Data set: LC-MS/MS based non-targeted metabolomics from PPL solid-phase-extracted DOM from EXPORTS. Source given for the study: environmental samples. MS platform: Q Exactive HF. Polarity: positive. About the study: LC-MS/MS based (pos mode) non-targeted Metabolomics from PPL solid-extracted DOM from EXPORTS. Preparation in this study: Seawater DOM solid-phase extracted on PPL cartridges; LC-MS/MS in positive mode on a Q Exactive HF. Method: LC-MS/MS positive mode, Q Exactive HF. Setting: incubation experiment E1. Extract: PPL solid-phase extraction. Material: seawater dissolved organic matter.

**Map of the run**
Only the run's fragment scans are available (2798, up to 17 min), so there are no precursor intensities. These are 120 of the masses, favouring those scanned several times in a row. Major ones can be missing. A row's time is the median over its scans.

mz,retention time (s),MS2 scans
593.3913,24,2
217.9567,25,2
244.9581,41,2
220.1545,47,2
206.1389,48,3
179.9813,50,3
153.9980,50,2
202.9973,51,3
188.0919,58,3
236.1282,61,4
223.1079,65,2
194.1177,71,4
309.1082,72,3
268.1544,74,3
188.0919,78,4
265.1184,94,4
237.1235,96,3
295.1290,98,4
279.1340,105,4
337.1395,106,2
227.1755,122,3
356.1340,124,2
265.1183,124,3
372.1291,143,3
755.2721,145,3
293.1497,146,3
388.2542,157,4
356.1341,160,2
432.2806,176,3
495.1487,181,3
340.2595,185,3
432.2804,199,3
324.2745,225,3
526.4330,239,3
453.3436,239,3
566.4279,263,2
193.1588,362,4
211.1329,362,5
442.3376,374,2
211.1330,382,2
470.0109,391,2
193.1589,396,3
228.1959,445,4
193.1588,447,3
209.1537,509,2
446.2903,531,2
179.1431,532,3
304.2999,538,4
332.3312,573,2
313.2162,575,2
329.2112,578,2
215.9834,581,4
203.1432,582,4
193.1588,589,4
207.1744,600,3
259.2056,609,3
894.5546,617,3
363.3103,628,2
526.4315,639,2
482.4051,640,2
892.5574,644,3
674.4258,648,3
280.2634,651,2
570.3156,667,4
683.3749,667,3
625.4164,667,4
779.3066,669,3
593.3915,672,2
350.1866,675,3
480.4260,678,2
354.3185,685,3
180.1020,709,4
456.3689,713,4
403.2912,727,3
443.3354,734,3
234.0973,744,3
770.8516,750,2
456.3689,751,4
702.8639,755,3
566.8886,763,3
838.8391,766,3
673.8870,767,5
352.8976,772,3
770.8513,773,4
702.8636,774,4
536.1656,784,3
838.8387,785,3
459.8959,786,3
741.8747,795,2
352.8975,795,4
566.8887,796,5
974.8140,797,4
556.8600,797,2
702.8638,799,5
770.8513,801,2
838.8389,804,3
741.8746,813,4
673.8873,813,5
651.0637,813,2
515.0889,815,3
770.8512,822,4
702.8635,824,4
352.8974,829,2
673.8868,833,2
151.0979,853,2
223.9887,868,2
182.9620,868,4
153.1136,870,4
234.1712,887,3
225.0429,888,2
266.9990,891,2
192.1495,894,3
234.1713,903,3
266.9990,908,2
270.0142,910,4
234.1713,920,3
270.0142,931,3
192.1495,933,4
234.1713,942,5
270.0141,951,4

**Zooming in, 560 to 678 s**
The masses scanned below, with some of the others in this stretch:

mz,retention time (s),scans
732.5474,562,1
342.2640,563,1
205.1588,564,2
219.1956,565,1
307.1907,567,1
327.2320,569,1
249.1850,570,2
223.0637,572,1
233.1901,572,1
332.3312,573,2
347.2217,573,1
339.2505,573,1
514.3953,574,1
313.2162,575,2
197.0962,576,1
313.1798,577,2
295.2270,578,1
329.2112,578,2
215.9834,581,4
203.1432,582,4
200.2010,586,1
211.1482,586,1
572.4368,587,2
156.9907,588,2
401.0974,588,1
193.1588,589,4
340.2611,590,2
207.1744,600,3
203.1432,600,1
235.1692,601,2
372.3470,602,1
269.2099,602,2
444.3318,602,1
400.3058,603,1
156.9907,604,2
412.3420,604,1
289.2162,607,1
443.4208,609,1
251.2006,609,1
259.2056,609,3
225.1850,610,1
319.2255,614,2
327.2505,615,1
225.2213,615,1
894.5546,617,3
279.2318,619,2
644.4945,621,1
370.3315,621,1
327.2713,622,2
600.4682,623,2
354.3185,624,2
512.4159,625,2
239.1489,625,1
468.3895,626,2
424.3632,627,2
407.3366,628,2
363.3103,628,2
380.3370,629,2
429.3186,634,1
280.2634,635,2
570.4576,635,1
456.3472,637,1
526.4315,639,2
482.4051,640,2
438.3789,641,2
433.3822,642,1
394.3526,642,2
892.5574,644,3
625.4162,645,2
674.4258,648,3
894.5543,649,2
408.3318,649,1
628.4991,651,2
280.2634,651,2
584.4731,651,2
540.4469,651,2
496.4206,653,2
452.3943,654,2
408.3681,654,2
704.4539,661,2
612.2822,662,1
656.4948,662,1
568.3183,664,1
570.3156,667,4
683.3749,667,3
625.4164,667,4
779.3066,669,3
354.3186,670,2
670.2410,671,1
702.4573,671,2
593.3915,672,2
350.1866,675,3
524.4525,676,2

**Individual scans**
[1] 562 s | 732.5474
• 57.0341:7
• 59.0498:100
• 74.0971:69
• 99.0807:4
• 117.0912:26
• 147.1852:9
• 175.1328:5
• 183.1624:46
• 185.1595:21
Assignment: Ion formula C36H78NO13+; adduct and structure open. Confidence 0.96. Likely class: Organooxygen compounds.
Assigned peaks: 175.1328 C9H19O3+ | 117.0912 C6H13O2+ | 99.0807 C6H11O+ | 59.0498 C3H7O+ | 57.0341 C3H5O+

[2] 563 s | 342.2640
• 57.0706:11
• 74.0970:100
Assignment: Ion formula C19H36NO4+; adduct and structure open. Confidence 0.96.
Assigned peaks: 74.0970 C4H12N+ | 57.0706 C4H9+

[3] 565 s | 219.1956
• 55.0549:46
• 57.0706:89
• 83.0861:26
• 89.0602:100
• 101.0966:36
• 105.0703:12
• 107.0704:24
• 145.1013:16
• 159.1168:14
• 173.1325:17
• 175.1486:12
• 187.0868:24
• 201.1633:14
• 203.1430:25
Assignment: Likely formula C12H26O3 ([M+H]+, ion C12H27O3+). Confidence 0.97. Likely class: Organooxygen compounds.
Assigned peaks: 107.0704 C4H11O3+ | 101.0966 C6H13O+ | 83.0861 C6H11+ | 57.0706 C4H9+ | 55.0549 C4H7+
Candidates for C12H26O3 [M+H]+, with the chance of each: 48% 1-[2-(2-butoxyethoxy)ethoxy]butane, CCCCOCCOCCOCCCC | 52% other

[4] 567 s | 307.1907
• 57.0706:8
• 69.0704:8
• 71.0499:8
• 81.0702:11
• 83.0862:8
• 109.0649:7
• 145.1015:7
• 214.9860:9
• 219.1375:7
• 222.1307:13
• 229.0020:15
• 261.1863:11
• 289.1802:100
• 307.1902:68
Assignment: Ion formula C18H27O4+; adduct and structure open. Confidence 0.99.
Assigned peaks: 307.1902 C18H27O4+ precursor | 289.1802 C18H25O3+ | 261.1863 C17H25O2+ | 145.1015 C11H13+ | 109.0649 C7H9O+ | 83.0862 C6H11+ | 81.0702 C6H9+ | 71.0499 C4H7O+ | 69.0704 C5H9+ | 57.0706 C4H9+

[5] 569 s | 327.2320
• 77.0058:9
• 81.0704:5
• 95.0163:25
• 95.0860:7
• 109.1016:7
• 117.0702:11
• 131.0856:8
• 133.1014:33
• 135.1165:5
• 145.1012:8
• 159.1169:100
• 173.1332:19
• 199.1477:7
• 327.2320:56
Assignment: Ion formula C22H31O2+; adduct and structure open. Confidence 1.00. Likely class: Prenol lipids.
Assigned peaks: 327.2320 C22H31O2+ precursor | 199.1477 C15H19+ | 173.1332 C13H17+ | 159.1169 C12H15+ | 145.1012 C11H13+ | 135.1165 C10H15+ | 133.1014 C10H13+ | 131.0856 C10H11+ | 117.0702 C9H9+ | 109.1016 C8H13+ | 95.0860 C7H11+ | 81.0704 C6H9+

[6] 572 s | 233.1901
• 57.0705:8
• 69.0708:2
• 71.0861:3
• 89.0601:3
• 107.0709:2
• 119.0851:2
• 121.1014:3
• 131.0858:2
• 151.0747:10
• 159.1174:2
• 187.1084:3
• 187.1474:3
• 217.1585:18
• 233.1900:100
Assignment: Ion formula C16H25O+; adduct and structure open. Confidence 0.93.
Assigned peaks: 233.1900 C16H25O+ precursor | 217.1585 C15H21O+ | 159.1174 C12H15+ | 131.0858 C10H11+ | 121.1014 C9H13+ | 119.0851 C9H11+ | 71.0861 C5H11+ | 69.0708 C5H9+ | 57.0705 C4H9+

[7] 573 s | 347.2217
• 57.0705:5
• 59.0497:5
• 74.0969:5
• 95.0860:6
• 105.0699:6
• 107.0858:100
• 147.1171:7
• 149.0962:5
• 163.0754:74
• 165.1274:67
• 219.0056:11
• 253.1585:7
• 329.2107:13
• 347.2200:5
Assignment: Likely formula C21H30O4 ([M+H]+, ion C21H31O4+). Confidence 0.78.
Assigned peaks: 347.2200 C21H31O4+ precursor | 253.1585 C18H21O+ | 165.1274 C11H17O+ | 163.0754 C10H11O2+ | 149.0962 C10H13O+ | 147.1171 C11H15+ | 107.0858 C8H11+ | 105.0699 C8H9+ | 95.0860 C7H11+ | 59.0497 C3H7O+ | 57.0705 C4H9+

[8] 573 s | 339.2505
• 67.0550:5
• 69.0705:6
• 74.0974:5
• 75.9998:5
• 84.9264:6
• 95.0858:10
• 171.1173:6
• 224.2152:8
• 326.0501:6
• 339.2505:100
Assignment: Tentatively 9,10-Dihydroxystearic acid, CCCCCCCCC(O)C(O)CCCCCCCC(=O)O or a related isomer (C18H36O4, [M+Na]+).

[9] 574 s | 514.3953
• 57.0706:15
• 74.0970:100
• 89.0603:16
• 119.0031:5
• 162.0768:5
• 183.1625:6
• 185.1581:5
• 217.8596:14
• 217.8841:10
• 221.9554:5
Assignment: Small ions: 89.0603 C4H9O2+, 74.0970 C4H12N+.

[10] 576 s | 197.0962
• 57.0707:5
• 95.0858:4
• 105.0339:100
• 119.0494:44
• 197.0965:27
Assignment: Ion formula C14H13O+; adduct and structure open. Confidence 1.00.
Assigned peaks: 197.0965 C14H13O+ precursor | 119.0494 C8H7O+ | 105.0339 C7H5O+

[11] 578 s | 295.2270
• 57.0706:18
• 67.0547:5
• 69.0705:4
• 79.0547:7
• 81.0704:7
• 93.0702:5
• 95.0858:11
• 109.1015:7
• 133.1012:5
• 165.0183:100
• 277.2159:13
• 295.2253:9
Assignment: Ion formula C18H31O3+; adduct and structure open. Much of the strong signal is not assigned to this ion.

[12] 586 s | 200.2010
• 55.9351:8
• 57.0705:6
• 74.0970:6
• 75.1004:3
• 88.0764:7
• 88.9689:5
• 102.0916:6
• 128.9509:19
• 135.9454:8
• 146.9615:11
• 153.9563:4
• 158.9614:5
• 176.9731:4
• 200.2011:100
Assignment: Ion formula C12H26NO+; adduct and structure open.

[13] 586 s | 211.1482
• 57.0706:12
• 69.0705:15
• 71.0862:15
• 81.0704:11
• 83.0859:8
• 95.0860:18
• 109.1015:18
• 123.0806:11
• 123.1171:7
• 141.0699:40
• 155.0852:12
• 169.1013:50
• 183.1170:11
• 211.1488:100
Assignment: Ion formula C16H19+; adduct and structure open. Confidence 0.96.
Assigned peaks: 211.1488 C16H19+ precursor | 183.1170 C14H15+ | 169.1013 C13H13+ | 155.0852 C12H11+ | 141.0699 C11H9+ | 123.1171 C9H15+ | 109.1015 C8H13+ | 95.0860 C7H11+ | 83.0859 C6H11+ | 81.0704 C6H9+ | 71.0862 C5H11+ | 69.0705 C5H9+ | 57.0706 C4H9+

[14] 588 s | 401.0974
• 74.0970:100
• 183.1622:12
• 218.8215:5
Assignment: Small ions: 74.0970 C4H12N+. Tentative formulas, best first: C19H22BrN4O+, score 0.12.

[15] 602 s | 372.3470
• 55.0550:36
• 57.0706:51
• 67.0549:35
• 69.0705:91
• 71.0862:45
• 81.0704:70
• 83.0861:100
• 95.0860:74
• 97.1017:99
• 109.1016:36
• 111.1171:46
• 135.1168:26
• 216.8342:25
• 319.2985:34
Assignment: Ion formula C22H46NO3+; adduct and structure open. Confidence 0.99.
Assigned peaks: 135.1168 C10H15+ | 111.1171 C8H15+ | 109.1016 C8H13+ | 97.1017 C7H13+ | 95.0860 C7H11+ | 83.0861 C6H11+ | 81.0704 C6H9+ | 71.0862 C5H11+ | 69.0705 C5H9+ | 67.0549 C5H7+ | 57.0706 C4H9+ | 55.0550 C4H7+

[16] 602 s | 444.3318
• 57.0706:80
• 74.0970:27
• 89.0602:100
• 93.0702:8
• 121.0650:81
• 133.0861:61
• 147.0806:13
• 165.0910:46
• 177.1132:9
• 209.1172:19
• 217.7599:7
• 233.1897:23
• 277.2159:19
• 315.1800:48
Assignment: Ion formula C24H46NO6+; adduct and structure open. Confidence 1.00. Likely class: Benzene and substituted derivatives.
Assigned peaks: 233.1897 C16H25O+ | 209.1172 C12H17O3+ | 165.0910 C10H13O2+ | 147.0806 C10H11O+ | 121.0650 C8H9O+ | 93.0702 C7H9+ | 57.0706 C4H9+

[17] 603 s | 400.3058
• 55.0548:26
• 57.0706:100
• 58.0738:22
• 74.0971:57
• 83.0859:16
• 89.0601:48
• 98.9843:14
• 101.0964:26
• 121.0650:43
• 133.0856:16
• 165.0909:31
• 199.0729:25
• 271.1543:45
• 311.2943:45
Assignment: Ion formula C22H42NO5+; adduct and structure open. Confidence 1.00.
Assigned peaks: 311.2943 C20H39O2+ | 271.1543 C14H23O5+ | 165.0909 C10H13O2+ | 121.0650 C8H9O+ | 101.0964 C6H13O+ | 83.0859 C6H11+ | 57.0706 C4H9+ | 55.0548 C4H7+

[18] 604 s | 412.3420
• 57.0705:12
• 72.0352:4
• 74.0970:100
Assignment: Ion formula C24H46NO4+; adduct and structure open. Confidence 0.97.
Assigned peaks: 74.0970 C4H12N+ | 57.0705 C4H9+

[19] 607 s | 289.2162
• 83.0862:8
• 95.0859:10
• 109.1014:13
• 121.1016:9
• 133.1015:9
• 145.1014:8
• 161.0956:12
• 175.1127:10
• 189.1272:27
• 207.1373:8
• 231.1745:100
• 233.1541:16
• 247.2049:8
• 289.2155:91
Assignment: Ion formula C19H29O2+; adduct and structure open. May be an in-source fragment. Confidence 0.99.
Assigned peaks: 289.2155 C19H29O2+ precursor | 233.1541 C15H21O2+ | 231.1745 C16H23O+ | 189.1272 C13H17O+ | 175.1127 C12H15O+ | 161.0956 C11H13O+ | 145.1014 C11H13+ | 133.1015 C10H13+ | 121.1016 C9H13+ | 109.1014 C8H13+ | 95.0859 C7H11+ | 83.0862 C6H11+

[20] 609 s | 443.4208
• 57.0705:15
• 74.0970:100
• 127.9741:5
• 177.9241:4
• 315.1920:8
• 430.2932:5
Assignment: Tentative formulas, best first: C26H55N2O3+, score 0.52. The first would be C26H54N2O3 as [M+H]+. Assuming C26H55N2O3+: assigned product ions: 74.0970 C4H12N+, 57.0705 C4H9+.

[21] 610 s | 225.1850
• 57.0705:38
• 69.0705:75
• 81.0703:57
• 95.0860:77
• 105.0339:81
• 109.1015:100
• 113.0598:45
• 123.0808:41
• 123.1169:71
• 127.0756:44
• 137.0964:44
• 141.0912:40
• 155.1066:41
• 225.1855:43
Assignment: Ion formula C14H25O2+; adduct and structure open. Confidence 0.99.
Assigned peaks: 225.1855 C14H25O2+ precursor | 155.1066 C9H15O2+ | 141.0912 C8H13O2+ | 137.0964 C9H13O+ | 127.0756 C7H11O2+ | 123.1169 C9H15+ | 123.0808 C8H11O+ | 113.0598 C6H9O2+ | 109.1015 C8H13+ | 95.0860 C7H11+ | 81.0703 C6H9+ | 69.0705 C5H9+ | 57.0705 C4H9+

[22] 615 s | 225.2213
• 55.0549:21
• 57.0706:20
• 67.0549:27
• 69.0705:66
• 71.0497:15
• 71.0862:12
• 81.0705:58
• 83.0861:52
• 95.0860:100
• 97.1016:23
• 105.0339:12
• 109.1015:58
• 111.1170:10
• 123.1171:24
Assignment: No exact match. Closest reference: FOH 18:2 ([M+H]+ 267.2682), shifted by -42.0470 (-C3H6). (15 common, 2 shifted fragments) Ion C15H29O+, neutral C15H28O. Probably C3H6 fewer (shorter chain); the site is not known.
Assigned peaks: 123.1171 C9H15+ | 111.1170 C8H15+ | 109.1015 C8H13+ | 97.1016 C7H13+ | 95.0860 C7H11+ | 83.0861 C6H11+ | 81.0705 C6H9+ | 71.0862 C5H11+ | 71.0497 C4H7O+ | 69.0705 C5H9+ | 67.0549 C5H7+ | 57.0706 C4H9+ | 55.0549 C4H7+

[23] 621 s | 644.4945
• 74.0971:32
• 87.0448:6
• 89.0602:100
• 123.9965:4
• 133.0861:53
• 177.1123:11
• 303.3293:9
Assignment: Ion formula C32H70NO11+; adduct and structure open. Confidence 0.92. Likely class: Organooxygen compounds.
Assigned peaks: 177.1123 C8H17O4+ | 133.0861 C6H13O3+ | 89.0602 C4H9O2+ | 87.0448 C4H7O2+

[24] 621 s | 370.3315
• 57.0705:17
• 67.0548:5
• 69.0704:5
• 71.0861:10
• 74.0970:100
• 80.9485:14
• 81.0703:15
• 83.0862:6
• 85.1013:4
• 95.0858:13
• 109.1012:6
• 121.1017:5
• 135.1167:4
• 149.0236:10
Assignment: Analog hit: FA 17:1 amide of leucine | [M+H]+ | delta -12.0000 | -C. 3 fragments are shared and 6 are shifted. Formula C22H43NO3, [M+H]+. The link is tentative.
Assigned peaks: 135.1167 C10H15+ | 121.1017 C9H13+ | 109.1012 C8H13+ | 95.0858 C7H11+ | 85.1013 C6H13+ | 83.0862 C6H11+ | 81.0703 C6H9+ | 74.0970 C4H12N+ | 71.0861 C5H11+ | 69.0704 C5H9+ | 67.0548 C5H7+ | 57.0705 C4H9+

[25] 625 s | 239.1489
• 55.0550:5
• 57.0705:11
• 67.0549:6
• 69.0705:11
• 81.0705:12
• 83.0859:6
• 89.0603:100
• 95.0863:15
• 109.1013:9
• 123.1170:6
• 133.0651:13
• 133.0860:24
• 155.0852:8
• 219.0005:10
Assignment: Ion formula C10H23O6+; adduct and structure open. Confidence 0.99. Likely class: Organooxygen compounds. May be an in-source fragment.
Assigned peaks: 133.0860 C6H13O3+ | 123.1170 C9H15+ | 109.1013 C8H13+ | 95.0863 C7H11+ | 89.0603 C4H9O2+ | 83.0859 C6H11+ | 81.0705 C6H9+ | 69.0705 C5H9+ | 67.0549 C5H7+ | 57.0705 C4H9+ | 55.0550 C4H7+

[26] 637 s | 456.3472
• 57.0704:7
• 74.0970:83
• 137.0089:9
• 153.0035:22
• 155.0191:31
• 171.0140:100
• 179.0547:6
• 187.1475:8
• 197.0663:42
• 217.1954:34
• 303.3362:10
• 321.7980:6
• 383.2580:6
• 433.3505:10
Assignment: Small ions: 74.0970 C4H12N+, 57.0704 C4H9+.

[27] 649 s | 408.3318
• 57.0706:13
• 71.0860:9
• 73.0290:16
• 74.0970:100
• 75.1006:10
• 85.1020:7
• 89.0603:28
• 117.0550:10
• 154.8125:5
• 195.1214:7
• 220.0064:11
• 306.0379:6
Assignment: Ion formula C21H46NO6+; adduct and structure open. Confidence 0.98.
Assigned peaks: 117.0550 C5H9O3+ | 85.1020 C6H13+ | 73.0290 C3H5O2+ | 71.0860 C5H11+ | 57.0706 C4H9+

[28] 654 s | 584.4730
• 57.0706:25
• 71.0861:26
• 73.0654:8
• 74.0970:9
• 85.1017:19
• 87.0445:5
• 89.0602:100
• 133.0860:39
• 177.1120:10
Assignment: Ion formula C30H66NO9+; adduct and structure open. Confidence 1.00. Likely class: Organooxygen compounds.
Assigned peaks: 177.1120 C8H17O4+ | 133.0860 C6H13O3+ | 89.0602 C4H9O2+ | 87.0445 C4H7O2+ | 85.1017 C6H13+ | 73.0654 C4H9O+ | 71.0861 C5H11+ | 57.0706 C4H9+

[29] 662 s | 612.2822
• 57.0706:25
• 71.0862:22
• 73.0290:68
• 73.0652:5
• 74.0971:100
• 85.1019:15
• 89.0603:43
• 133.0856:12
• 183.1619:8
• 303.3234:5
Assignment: Small ions: 89.0603 C4H9O2+, 74.0971 C4H12N+, 73.0652 C4H9O+, 73.0290 C3H5O2+, 71.0862 C5H11+.

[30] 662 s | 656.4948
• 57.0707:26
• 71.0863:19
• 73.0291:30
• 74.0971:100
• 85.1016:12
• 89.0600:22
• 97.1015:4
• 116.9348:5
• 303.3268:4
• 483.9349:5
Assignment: Small ions: 89.0600 C4H9O2+, 85.1016 C6H13+, 74.0971 C4H12N+, 73.0291 C3H5O2+. Tentative formulas, best first: C33H70NO11+, score 0.47.

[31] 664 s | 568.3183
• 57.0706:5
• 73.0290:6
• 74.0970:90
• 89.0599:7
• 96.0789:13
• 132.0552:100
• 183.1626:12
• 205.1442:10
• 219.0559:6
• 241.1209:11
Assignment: Small ions: 89.0599 C4H9O2+, 74.0970 C4H12N+, 73.0290 C3H5O2+. Tentative formulas, best first: C30H47N3NaO4S+, score 0.09.

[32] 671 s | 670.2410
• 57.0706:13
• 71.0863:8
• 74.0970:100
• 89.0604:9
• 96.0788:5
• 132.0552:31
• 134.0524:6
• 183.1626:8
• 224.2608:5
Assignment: Small ions: 89.0604 C4H9O2+, 74.0970 C4H12N+.

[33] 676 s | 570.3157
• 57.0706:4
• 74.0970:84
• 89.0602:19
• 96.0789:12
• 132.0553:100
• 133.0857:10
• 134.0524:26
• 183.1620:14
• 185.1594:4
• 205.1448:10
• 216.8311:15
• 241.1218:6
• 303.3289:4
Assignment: Small ions: 89.0602 C4H9O2+, 74.0970 C4H12N+.

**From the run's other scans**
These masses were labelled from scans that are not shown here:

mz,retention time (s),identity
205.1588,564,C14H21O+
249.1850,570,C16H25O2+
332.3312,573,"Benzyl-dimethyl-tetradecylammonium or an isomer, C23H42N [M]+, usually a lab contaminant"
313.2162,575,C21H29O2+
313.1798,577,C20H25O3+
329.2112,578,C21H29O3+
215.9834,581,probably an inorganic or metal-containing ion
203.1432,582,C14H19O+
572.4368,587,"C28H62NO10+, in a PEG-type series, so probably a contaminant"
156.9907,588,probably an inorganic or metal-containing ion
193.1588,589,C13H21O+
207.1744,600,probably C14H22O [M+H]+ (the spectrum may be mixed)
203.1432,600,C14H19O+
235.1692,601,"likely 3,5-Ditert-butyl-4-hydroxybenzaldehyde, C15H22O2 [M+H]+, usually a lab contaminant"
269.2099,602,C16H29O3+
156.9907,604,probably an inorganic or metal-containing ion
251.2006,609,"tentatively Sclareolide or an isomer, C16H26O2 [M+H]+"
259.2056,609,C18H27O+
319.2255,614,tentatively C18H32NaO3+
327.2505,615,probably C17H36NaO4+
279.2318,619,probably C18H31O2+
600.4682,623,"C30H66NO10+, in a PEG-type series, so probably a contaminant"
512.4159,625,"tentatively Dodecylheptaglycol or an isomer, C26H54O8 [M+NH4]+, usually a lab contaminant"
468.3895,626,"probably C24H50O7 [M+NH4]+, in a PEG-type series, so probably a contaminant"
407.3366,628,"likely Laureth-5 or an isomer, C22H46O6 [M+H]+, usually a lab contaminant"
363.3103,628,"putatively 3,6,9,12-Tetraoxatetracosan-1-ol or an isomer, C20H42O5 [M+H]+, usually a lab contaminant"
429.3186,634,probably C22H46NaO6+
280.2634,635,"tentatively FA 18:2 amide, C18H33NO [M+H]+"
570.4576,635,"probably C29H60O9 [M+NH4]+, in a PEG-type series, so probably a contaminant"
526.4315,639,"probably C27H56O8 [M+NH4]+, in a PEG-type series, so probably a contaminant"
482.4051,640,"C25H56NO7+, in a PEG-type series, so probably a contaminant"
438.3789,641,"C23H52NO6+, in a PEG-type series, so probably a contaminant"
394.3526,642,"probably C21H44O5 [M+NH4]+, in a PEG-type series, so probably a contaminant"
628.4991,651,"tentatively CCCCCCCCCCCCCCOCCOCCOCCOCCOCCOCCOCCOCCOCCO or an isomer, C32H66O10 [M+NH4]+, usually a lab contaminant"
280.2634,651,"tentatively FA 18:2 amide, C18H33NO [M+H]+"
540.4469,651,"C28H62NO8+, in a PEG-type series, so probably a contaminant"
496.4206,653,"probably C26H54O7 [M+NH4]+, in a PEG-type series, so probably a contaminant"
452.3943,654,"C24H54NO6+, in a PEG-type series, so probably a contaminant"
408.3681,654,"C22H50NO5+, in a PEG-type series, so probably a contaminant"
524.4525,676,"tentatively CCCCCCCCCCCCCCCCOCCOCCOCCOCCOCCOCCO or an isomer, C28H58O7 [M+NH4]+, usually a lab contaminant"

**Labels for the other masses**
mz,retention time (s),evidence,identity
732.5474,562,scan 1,C36H78NO13+
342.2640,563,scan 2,C19H36NO4+
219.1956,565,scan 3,probably C12H26O3 [M+H]+
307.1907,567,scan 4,C18H27O4+
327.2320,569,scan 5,C22H31O2+
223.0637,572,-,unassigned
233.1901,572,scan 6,C16H25O+
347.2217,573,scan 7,probably C21H30O4 [M+H]+
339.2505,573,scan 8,"tentatively 9,10-Dihydroxystearic acid or an isomer, C18H36O4 [M+Na]+"
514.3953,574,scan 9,unassigned
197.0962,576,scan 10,C14H13O+
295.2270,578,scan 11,probably C18H31O3+ (the spectrum may be mixed)
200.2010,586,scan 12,probably C12H26NO+
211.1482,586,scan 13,C16H19+
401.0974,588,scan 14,unassigned
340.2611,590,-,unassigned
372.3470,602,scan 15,C22H46NO3+
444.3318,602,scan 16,C24H46NO6+
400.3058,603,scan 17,C22H42NO5+
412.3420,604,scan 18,C24H46NO4+
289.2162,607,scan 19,C19H29O2+
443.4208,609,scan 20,unassigned
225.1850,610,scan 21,C14H25O2+
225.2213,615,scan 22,probably C15H28O [M+H]+
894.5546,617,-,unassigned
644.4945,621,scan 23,"C32H70NO11+, in a PEG-type series, so probably a contaminant"
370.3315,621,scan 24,probably C22H43NO3 [M+H]+
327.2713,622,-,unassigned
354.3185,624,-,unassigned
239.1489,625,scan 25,C10H23O6+
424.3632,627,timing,"probably [M+NH4]+ of the molecule that gives 407.3366 (likely Laureth-5 or an isomer), usually a lab contaminant"
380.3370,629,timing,"probably [M+NH4]+ of the molecule that gives 363.3103 (putatively 3,6,9,12-Tetraoxatetracosan-1-ol or an isomer), usually a lab contaminant"
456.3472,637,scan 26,unassigned
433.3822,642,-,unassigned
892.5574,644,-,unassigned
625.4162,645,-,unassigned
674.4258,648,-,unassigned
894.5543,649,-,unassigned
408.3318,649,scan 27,C21H46NO6+
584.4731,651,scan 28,"C30H66NO9+, in a PEG-type series, so probably a contaminant"
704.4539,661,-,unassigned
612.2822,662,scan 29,unassigned
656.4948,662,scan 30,unassigned
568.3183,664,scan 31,unassigned
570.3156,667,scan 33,unassigned
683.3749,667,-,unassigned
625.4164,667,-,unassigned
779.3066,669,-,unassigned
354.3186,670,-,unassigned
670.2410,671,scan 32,unassigned
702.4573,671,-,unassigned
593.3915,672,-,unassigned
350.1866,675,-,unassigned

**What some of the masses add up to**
- At 628 s, 2 masses probably come from one molecule, likely Laureth-5 or an isomer (C22H46O6), usually a lab contaminant: 407.3366 [M+H]+ and 424.3632 [M+NH4]+.
- At 628 s, 2 masses probably come from one molecule, putatively 3,6,9,12-Tetraoxatetracosan-1-ol or an isomer (C20H42O5), usually a lab contaminant: 363.3103 [M+H]+ and 380.3370 [M+NH4]+.